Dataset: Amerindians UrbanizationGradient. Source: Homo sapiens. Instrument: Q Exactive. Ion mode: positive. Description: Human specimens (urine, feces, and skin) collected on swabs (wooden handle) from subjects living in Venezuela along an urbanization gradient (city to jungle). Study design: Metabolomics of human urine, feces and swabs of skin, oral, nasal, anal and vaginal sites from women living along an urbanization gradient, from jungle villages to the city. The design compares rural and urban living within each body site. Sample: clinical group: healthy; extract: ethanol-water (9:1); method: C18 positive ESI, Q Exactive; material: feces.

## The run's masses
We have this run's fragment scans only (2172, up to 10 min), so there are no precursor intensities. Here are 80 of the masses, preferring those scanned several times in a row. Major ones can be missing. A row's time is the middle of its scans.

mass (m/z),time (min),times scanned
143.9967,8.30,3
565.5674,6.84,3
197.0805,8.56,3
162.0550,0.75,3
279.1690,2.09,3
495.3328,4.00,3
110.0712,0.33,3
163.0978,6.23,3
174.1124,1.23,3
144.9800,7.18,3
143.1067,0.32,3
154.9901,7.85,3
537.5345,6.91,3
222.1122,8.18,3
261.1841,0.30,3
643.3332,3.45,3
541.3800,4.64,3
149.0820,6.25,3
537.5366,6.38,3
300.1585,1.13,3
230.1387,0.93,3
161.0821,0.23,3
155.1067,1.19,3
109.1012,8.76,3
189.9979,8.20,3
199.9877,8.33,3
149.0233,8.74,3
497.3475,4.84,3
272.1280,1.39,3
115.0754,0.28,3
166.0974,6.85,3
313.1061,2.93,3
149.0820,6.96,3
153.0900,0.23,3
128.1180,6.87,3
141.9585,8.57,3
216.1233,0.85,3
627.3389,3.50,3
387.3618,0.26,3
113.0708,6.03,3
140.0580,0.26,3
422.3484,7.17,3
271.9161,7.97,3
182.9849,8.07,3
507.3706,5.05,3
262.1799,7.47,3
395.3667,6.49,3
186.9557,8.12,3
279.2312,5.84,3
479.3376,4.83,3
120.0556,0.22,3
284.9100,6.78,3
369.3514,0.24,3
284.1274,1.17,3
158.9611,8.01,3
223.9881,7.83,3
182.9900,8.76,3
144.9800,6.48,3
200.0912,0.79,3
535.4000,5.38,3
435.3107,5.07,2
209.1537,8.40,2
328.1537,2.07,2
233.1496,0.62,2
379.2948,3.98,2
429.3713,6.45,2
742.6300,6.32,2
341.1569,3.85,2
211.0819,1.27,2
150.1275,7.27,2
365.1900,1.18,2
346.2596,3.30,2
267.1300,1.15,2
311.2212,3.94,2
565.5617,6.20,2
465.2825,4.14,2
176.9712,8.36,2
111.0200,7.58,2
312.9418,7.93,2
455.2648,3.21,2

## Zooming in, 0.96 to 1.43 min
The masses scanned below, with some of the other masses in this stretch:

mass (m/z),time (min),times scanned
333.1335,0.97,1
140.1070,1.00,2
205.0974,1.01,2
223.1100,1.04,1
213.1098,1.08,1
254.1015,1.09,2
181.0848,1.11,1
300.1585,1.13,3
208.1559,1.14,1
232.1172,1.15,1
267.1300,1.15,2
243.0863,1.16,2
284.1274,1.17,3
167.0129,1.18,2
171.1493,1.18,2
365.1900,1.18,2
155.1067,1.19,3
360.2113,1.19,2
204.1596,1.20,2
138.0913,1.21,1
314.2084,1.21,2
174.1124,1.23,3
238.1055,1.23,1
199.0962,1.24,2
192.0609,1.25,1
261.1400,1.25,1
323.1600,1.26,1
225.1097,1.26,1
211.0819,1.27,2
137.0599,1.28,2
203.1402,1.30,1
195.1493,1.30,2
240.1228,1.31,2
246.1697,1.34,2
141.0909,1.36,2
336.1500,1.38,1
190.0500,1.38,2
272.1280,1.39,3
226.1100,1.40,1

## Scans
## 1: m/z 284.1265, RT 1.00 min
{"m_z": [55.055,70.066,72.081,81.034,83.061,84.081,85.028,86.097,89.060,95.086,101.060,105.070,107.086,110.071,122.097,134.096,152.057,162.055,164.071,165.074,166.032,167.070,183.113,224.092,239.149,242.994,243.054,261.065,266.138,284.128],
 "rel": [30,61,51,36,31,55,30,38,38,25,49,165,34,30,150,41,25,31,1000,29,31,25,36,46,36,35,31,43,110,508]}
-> Best ion formula, uncertain: C17H18NO3+.
Peak assignments:
  m/z 284.128 C17H18NO3+ (precursor)
  m/z 164.071 C9H10NO2+
  m/z 134.096 C9H12N+
  m/z 122.097 C8H12N+
  m/z 105.070 C8H9+
  m/z 101.060 C5H9O2+
  m/z 84.081 C5H10N+
  m/z 72.081 C4H10N+
  m/z 70.066 C4H8N+
Ranked candidates for C17H17NO3 [M+H]+:
  Oc1ccc2c(c1)CC1c3cc(O)c(O)cc3CCN1C2, p=4%
  Oc1cc2c(cc1O)C1Cc3cccc(O)c3CN1CC2, p=4%
  Oc1ccc2c(c1)CN1CCc3cc(O)c(O)cc3C1C2 (in silico), p=3%
  something else, p=89%

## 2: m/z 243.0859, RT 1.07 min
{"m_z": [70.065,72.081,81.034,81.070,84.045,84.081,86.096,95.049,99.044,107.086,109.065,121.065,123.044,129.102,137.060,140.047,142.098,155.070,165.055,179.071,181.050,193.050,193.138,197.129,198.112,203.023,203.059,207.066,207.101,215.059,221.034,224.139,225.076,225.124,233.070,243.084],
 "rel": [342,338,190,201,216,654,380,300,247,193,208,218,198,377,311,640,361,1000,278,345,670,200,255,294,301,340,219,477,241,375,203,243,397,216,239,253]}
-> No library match. No formula scored well. Precursor loses H2O to 225.076, 2 H2O to 207.066, CH2O2 + H2O to 179.071, C6H10O5 to 81.034. Small ions: 155.070 C8H11O3+, 123.044 C7H7O2+, 121.065 C8H9O+, 109.065 C7H9O+, 107.086 C8H11+, 99.044 C5H7O2+, 95.049 C6H7O+, 84.081 C5H10N+, 84.045 C4H6NO+, 81.070 C6H9+, 81.034 C5H5O+, 72.081 C4H10N+, 70.065 C4H8N+. Often a marker: 84.081 (lysine or pipecolate immonium), 84.045 (glutamate or glutamine fragment), 70.065 (proline immonium); isomers are possible.

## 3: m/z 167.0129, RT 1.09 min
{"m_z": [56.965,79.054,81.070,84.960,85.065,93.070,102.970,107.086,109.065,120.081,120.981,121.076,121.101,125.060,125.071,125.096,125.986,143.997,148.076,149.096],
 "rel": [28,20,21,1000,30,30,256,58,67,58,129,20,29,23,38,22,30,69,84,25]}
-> Reads as inorganic or metal-containing ion.

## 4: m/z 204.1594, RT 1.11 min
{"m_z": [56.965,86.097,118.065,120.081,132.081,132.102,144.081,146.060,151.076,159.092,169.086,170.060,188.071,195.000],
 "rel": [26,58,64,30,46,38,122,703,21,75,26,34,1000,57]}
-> The ion is C10H22NO3+. A better scan would help confirm this. Some main peaks are unassigned, so the spectrum may be mixed.

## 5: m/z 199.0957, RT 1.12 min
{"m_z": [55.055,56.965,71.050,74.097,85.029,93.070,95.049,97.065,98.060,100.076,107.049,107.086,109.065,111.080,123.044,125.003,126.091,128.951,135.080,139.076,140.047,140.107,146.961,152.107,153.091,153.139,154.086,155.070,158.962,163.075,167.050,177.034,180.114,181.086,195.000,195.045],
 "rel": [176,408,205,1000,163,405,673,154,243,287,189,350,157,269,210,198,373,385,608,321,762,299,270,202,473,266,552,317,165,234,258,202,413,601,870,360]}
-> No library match. No formula scored well. Precursor loses H2O to 181.086, CH2O2 to 153.091, C2H4O2 to 139.076, CH2O2 + H2O to 135.080. Small ions: 155.070 C8H11O3+, 154.086 C8H12NO2+, 153.091 C9H13O2+, 135.080 C9H11O+, 126.091 C7H12NO+, 123.044 C7H7O2+, 111.080 C7H11O+, 109.065 C7H9O+, 107.086 C8H11+, 107.049 C7H7O+, 97.065 C6H9O+, 95.049 C6H7O+, 93.070 C7H9+, 85.029 C4H5O2+, 71.050 C4H7O+, 55.055 C4H7+.

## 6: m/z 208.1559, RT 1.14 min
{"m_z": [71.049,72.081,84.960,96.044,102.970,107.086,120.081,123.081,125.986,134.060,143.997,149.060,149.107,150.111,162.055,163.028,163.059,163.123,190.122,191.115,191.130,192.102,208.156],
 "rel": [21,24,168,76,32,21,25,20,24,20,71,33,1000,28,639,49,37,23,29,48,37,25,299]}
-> Best ion formula, uncertain: C10H18N5+. The call may need more than this one scan.
Peak assignments:
  m/z 208.156 C10H18N5+ (precursor)
  m/z 149.107 C9H13N2+ (loss of CH5N3)
Ranked candidates for C10H17N5 [M+H]+:
  2-[4-(pyridin-2-ylamino)butyl]guanidine, NC(N)=NCCCCNc1ccccn1, p=12%
  something else, p=88%

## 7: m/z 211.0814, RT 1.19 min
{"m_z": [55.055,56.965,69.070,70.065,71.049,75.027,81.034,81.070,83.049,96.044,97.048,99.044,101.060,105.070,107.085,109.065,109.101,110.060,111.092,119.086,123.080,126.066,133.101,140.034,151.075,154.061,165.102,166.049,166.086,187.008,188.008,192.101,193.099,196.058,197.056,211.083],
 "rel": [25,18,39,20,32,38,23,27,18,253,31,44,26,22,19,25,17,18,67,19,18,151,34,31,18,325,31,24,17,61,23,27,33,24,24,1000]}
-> C8H11N4O3+; most likely C8H10N4O3 as [M+H]+. No structure assigned. Class: Imidazopyrimidines.
Peak assignments:
  m/z 211.083 C8H11N4O3+ (precursor)
  m/z 154.061 C6H8N3O2+ (loss of C2H3NO)
  m/z 140.034 C6H6NO3+ (loss of C2H5N3)
  m/z 126.066 C5H8N3O+ (loss of C3H3NO2)
  m/z 111.092 C6H11N2+ (loss of C2N2O3)
  m/z 110.060 C6H8NO+
  m/z 101.060 C5H9O2+
  m/z 99.044 C5H7O2+
  m/z 96.044 C5H6NO+
  m/z 83.049 C5H7O+
  m/z 81.070 C6H9+
  m/z 81.034 C5H5O+
  m/z 71.049 C4H7O+
  m/z 70.065 C4H8N+
  m/z 69.070 C5H9+
  m/z 55.055 C4H7+
Ranked candidates for C8H10N4O3 [M+H]+:
  1,3,7-trimethyluric acid, Cn1c(=O)c2c(nc(O)n2C)n(C)c1=O, p=27%
  1,7,9-trimethyl-3H-purine-2,6,8-trione, Cn1c(=O)[nH]c2c(c1=O)n(C)c(=O)n2C, p=15%
  1,3,9-trimethyluric acid, Cn1c(=O)c2[nH]c(=O)n(C)c2n(C)c1=O, p=7%
  something else, p=51%

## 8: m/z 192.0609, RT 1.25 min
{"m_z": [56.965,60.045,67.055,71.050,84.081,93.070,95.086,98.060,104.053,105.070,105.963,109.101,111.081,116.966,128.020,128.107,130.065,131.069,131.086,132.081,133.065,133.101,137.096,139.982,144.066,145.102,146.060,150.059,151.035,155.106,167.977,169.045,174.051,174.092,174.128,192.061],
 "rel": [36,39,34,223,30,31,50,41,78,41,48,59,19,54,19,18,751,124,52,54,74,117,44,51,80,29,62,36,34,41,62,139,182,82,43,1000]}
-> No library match. No formula scored well. Precursor loses H2O to 174.051. Small ions: 131.086 C10H11+, 130.065 C9H8N+, 105.070 C8H9+, 60.045 C2H6NO+. Often a marker: 130.065 (indole methylene); isomers are possible.

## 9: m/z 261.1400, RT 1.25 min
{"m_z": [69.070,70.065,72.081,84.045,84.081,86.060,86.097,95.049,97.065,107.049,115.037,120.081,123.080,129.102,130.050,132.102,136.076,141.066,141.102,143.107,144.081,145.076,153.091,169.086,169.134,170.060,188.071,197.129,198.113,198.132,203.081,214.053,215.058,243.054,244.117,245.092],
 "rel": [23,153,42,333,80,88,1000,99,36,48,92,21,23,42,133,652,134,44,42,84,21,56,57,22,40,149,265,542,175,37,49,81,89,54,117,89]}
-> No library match. No formula scored well. Small ions: 132.102 C6H14NO2+, 86.097 C5H12N+, 86.060 C4H8NO+, 84.081 C5H10N+, 84.045 C4H6NO+, 70.065 C4H8N+. Often a marker: 86.097 (leucine or isoleucine immonium), 84.045 (glutamate or glutamine fragment), 70.065 (proline immonium); isomers are possible.

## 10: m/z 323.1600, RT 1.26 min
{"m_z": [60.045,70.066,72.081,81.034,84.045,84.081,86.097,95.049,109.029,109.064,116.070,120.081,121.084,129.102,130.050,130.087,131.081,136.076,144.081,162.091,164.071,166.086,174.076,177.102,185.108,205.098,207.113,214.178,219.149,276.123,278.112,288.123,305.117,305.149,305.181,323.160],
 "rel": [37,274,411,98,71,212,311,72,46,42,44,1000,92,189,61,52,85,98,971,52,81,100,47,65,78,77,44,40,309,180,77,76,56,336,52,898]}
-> The ion is C16H23N2O5+.
Peak assignments:
  m/z 323.160 C16H23N2O5+ (precursor)
  m/z 305.149 C16H21N2O4+ (loss of H2O)
  m/z 288.123 C16H18NO4+ (loss of H2O + NH3)
  m/z 276.123 C15H18NO4+ (loss of CH5NO)
  m/z 219.149 C13H19N2O+
  m/z 207.113 C11H15N2O2+
  m/z 205.098 C11H13N2O2+
  m/z 185.108 C12H13N2+
  m/z 177.102 C10H13N2O+
  m/z 174.076 C7H12NO4+
  m/z 166.086 C9H12NO2+
  m/z 164.071 C9H10NO2+
  m/z 162.091 C10H12NO+
  m/z 144.081 C10H10N+
  m/z 136.076 C8H10NO+
  m/z 131.081 C5H11N2O2+
  m/z 130.087 C6H12NO2+
  m/z 130.050 C5H8NO3+
  m/z 129.102 C6H13N2O+
  m/z 120.081 C8H10N+
  m/z 116.070 C5H10NO2+
  m/z 109.064 C7H9O+
  m/z 109.029 C6H5O2+
  m/z 95.049 C6H7O+
  m/z 86.097 C5H12N+
  m/z 84.081 C5H10N+
  m/z 84.045 C4H6NO+
  m/z 81.034 C5H5O+
  m/z 72.081 C4H10N+
  m/z 70.066 C4H8N+

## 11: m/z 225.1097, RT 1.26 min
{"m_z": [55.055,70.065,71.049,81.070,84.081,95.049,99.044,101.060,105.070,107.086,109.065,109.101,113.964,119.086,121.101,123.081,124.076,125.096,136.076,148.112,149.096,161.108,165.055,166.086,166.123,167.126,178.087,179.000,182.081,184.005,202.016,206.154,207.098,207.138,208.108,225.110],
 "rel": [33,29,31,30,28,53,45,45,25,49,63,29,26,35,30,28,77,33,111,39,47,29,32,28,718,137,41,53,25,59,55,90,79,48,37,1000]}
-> Best ion formula, uncertain: C10H18NaO4+.

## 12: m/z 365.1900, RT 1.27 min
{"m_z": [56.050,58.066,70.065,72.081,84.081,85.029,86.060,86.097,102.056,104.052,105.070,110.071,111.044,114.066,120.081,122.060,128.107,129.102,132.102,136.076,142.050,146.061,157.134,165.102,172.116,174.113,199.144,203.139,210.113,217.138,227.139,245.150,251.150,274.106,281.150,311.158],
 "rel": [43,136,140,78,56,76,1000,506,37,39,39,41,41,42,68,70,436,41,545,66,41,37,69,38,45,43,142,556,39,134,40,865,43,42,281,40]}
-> C15H29N2O8+; most likely C15H28N2O8 as [M+H]+. No structure assigned. Class: Carboxylic acids and derivatives.
Peak assignments:
  m/z 281.150 C14H21N2O4+
  m/z 251.150 C11H23O6+
  m/z 245.150 C11H21N2O4+
  m/z 203.139 C9H19N2O3+
  m/z 199.144 C10H19N2O2+
  m/z 174.113 C8H16NO3+
  m/z 157.134 C8H17N2O+
  m/z 142.050 C6H8NO3+
  m/z 136.076 C8H10NO+
  m/z 132.102 C6H14NO2+
  m/z 129.102 C6H13N2O+
  m/z 128.107 C7H14NO+
  m/z 122.060 C7H8NO+
  m/z 120.081 C8H10N+
  m/z 111.044 C6H7O2+
  m/z 86.097 C5H12N+
  m/z 86.060 C4H8NO+
  m/z 85.029 C4H5O2+
  m/z 84.081 C5H10N+
  m/z 72.081 C4H10N+
  m/z 70.065 C4H8N+
  m/z 58.066 C3H8N+
  m/z 56.050 C3H6N+

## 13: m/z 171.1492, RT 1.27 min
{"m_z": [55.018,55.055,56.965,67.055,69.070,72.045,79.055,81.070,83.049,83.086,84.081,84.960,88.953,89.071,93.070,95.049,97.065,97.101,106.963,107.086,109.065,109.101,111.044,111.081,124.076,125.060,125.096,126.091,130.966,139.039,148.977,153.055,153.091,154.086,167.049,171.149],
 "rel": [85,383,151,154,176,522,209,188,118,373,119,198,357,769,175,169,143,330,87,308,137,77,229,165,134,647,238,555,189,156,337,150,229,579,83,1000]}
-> C9H19N2O+; most likely C9H18N2O as [M+H]+. No structure assigned. A better scan would help confirm this.
Peak assignments:
  m/z 171.149 C9H19N2O+ (precursor)
  m/z 126.091 C7H12NO+ (loss of C2H7N)
  m/z 125.096 C8H13O+ (loss of CH6N2)
  m/z 111.081 C7H11O+ (loss of C2H8N2)
  m/z 109.101 C8H13+ (loss of CH6N2O)
  m/z 107.086 C8H11+
  m/z 97.101 C7H13+ (loss of C2H6N2O)
  m/z 97.065 C6H9O+ (loss of C3H10N2)
  m/z 93.070 C7H9+
  m/z 89.071 C3H9N2O+ (loss of C6H10)
  m/z 84.081 C5H10N+ (loss of C4H9NO)
  m/z 83.086 C6H11+ (loss of C3H8N2O)
  m/z 83.049 C5H7O+ (loss of C4H12N2)
  m/z 81.070 C6H9+ (loss of C3H10N2O)
  m/z 79.055 C6H7+
  m/z 72.045 C3H6NO+ (loss of C6H13N)
  m/z 69.070 C5H9+
  m/z 67.055 C5H7+
  m/z 55.055 C4H7+
  m/z 55.018 C3H3O+

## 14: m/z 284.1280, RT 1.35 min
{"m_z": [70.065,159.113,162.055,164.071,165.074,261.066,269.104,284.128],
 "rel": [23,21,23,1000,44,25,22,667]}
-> Best ion formula, uncertain: C17H18NO3+.
Peak assignments:
  m/z 284.128 C17H18NO3+ (precursor)
  m/z 164.071 C9H10NO2+
Ranked candidates for C17H17NO3 [M+H]+:
  Oc1ccc2c(c1)CC1c3cc(O)c(O)cc3CCN1C2, p=4%
  Oc1cc2c(cc1O)C1Cc3cccc(O)c3CN1CC2, p=4%
  Oc1ccc2c(c1)CN1CCc3cc(O)c(O)cc3C1C2 (in silico), p=3%
  something else, p=89%

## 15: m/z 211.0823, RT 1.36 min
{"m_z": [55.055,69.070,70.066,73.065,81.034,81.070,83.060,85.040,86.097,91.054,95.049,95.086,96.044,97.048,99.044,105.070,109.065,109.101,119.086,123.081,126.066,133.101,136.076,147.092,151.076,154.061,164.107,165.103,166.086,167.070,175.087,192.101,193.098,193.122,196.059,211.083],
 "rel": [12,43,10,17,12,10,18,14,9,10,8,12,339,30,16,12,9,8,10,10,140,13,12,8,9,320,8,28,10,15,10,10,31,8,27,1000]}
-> C8H11N4O3+; most likely C8H10N4O3 as [M+H]+. No structure assigned. Class: Imidazopyrimidines.
Peak assignments:
  m/z 211.083 C8H11N4O3+ (precursor)
  m/z 154.061 C6H8N3O2+ (loss of C2H3NO)
  m/z 126.066 C5H8N3O+ (loss of C3H3NO2)
  m/z 99.044 C5H7O2+
  m/z 96.044 C5H6NO+
  m/z 85.040 C3H5N2O+
  m/z 83.060 C4H7N2+
  m/z 73.065 C4H9O+
  m/z 69.070 C5H9+
Ranked candidates for C8H10N4O3 [M+H]+:
  1,3,7-trimethyluric acid, Cn1c(=O)c2c(nc(O)n2C)n(C)c1=O, p=27%
  1,7,9-trimethyl-3H-purine-2,6,8-trione, Cn1c(=O)[nH]c2c(c1=O)n(C)c(=O)n2C, p=15%
  1,3,9-trimethyluric acid, Cn1c(=O)c2[nH]c(=O)n(C)c2n(C)c1=O, p=7%
  something else, p=51%

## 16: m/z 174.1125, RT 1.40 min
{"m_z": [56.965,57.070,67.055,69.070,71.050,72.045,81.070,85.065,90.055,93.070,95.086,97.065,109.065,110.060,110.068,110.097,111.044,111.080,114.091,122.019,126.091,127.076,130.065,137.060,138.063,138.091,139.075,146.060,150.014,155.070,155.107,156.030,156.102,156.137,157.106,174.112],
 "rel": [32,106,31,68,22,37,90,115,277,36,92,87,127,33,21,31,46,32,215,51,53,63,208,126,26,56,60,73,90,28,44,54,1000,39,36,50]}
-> C8H16NO3+; most likely C8H15NO3 as [M+H]+. No structure assigned. Class: Carboxylic acids and derivatives.
Peak assignments:
  m/z 174.112 C8H16NO3+ (precursor)
  m/z 156.102 C8H14NO2+ (loss of H2O)
  m/z 139.075 C8H11O2+ (loss of H2O + NH3)
  m/z 138.091 C8H12NO+ (loss of 2 H2O)
  m/z 127.076 C7H11O2+ (loss of CH5NO)
  m/z 126.091 C7H12NO+ (loss of CH4O2)
  m/z 114.091 C6H12NO+ (loss of C2H4O2)
  m/z 111.044 C6H7O2+
  m/z 109.065 C7H9O+
  m/z 97.065 C6H9O+ (loss of C2H7NO2)
  m/z 95.086 C7H11+ (loss of CH5NO3)
  m/z 90.055 C3H8NO2+ (loss of C5H8O)
  m/z 85.065 C5H9O+ (loss of C3H7NO2)
  m/z 81.070 C6H9+ (loss of C2H7NO3)
  m/z 69.070 C5H9+
  m/z 57.070 C4H9+

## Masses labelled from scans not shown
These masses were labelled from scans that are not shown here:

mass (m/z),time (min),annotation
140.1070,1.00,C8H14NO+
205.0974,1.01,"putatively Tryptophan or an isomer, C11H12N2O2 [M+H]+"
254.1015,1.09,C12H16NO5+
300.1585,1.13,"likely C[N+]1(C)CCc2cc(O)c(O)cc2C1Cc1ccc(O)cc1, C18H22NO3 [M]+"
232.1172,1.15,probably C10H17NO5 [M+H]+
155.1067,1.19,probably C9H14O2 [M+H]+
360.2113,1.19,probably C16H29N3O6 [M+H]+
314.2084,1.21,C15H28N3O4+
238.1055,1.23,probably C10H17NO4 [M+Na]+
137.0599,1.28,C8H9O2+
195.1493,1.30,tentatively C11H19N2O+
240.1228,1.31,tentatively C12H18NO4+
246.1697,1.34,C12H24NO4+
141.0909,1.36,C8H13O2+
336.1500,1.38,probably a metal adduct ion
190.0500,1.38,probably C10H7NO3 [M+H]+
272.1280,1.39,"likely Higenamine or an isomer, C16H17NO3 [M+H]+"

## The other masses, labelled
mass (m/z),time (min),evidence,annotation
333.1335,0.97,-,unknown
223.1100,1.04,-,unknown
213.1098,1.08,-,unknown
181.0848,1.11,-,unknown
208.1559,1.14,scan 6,tentatively C10H18N5+
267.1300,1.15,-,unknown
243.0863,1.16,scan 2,unknown
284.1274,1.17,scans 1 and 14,tentatively C17H18NO3+
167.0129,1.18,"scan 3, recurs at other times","probably an inorganic or metal-containing ion (perhaps background, or a peak's tail)"
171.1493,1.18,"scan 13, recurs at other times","probably C9H18N2O [M+H]+ (perhaps background, or a peak's tail)"
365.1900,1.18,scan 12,probably C15H28N2O8 [M+H]+
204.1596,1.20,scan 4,probably C10H22NO3+ (the spectrum may be mixed)
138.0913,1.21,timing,probably [M+H-2H2O]+ of the molecule that gives 174.1124 (C8H15NO3)
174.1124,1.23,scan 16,probably C8H15NO3 [M+H]+
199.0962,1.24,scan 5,unknown
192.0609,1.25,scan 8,unknown
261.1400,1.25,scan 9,unknown
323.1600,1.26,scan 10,C16H23N2O5+
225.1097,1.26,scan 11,tentatively C10H18NaO4+
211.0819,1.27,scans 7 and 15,probably C8H10N4O3 [M+H]+
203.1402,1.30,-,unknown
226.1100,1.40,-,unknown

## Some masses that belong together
- At 1.23 min, 2 masses probably come from one molecule, C8H15NO3: 174.1124 [M+H]+ and 138.0913 [M+H-2H2O]+.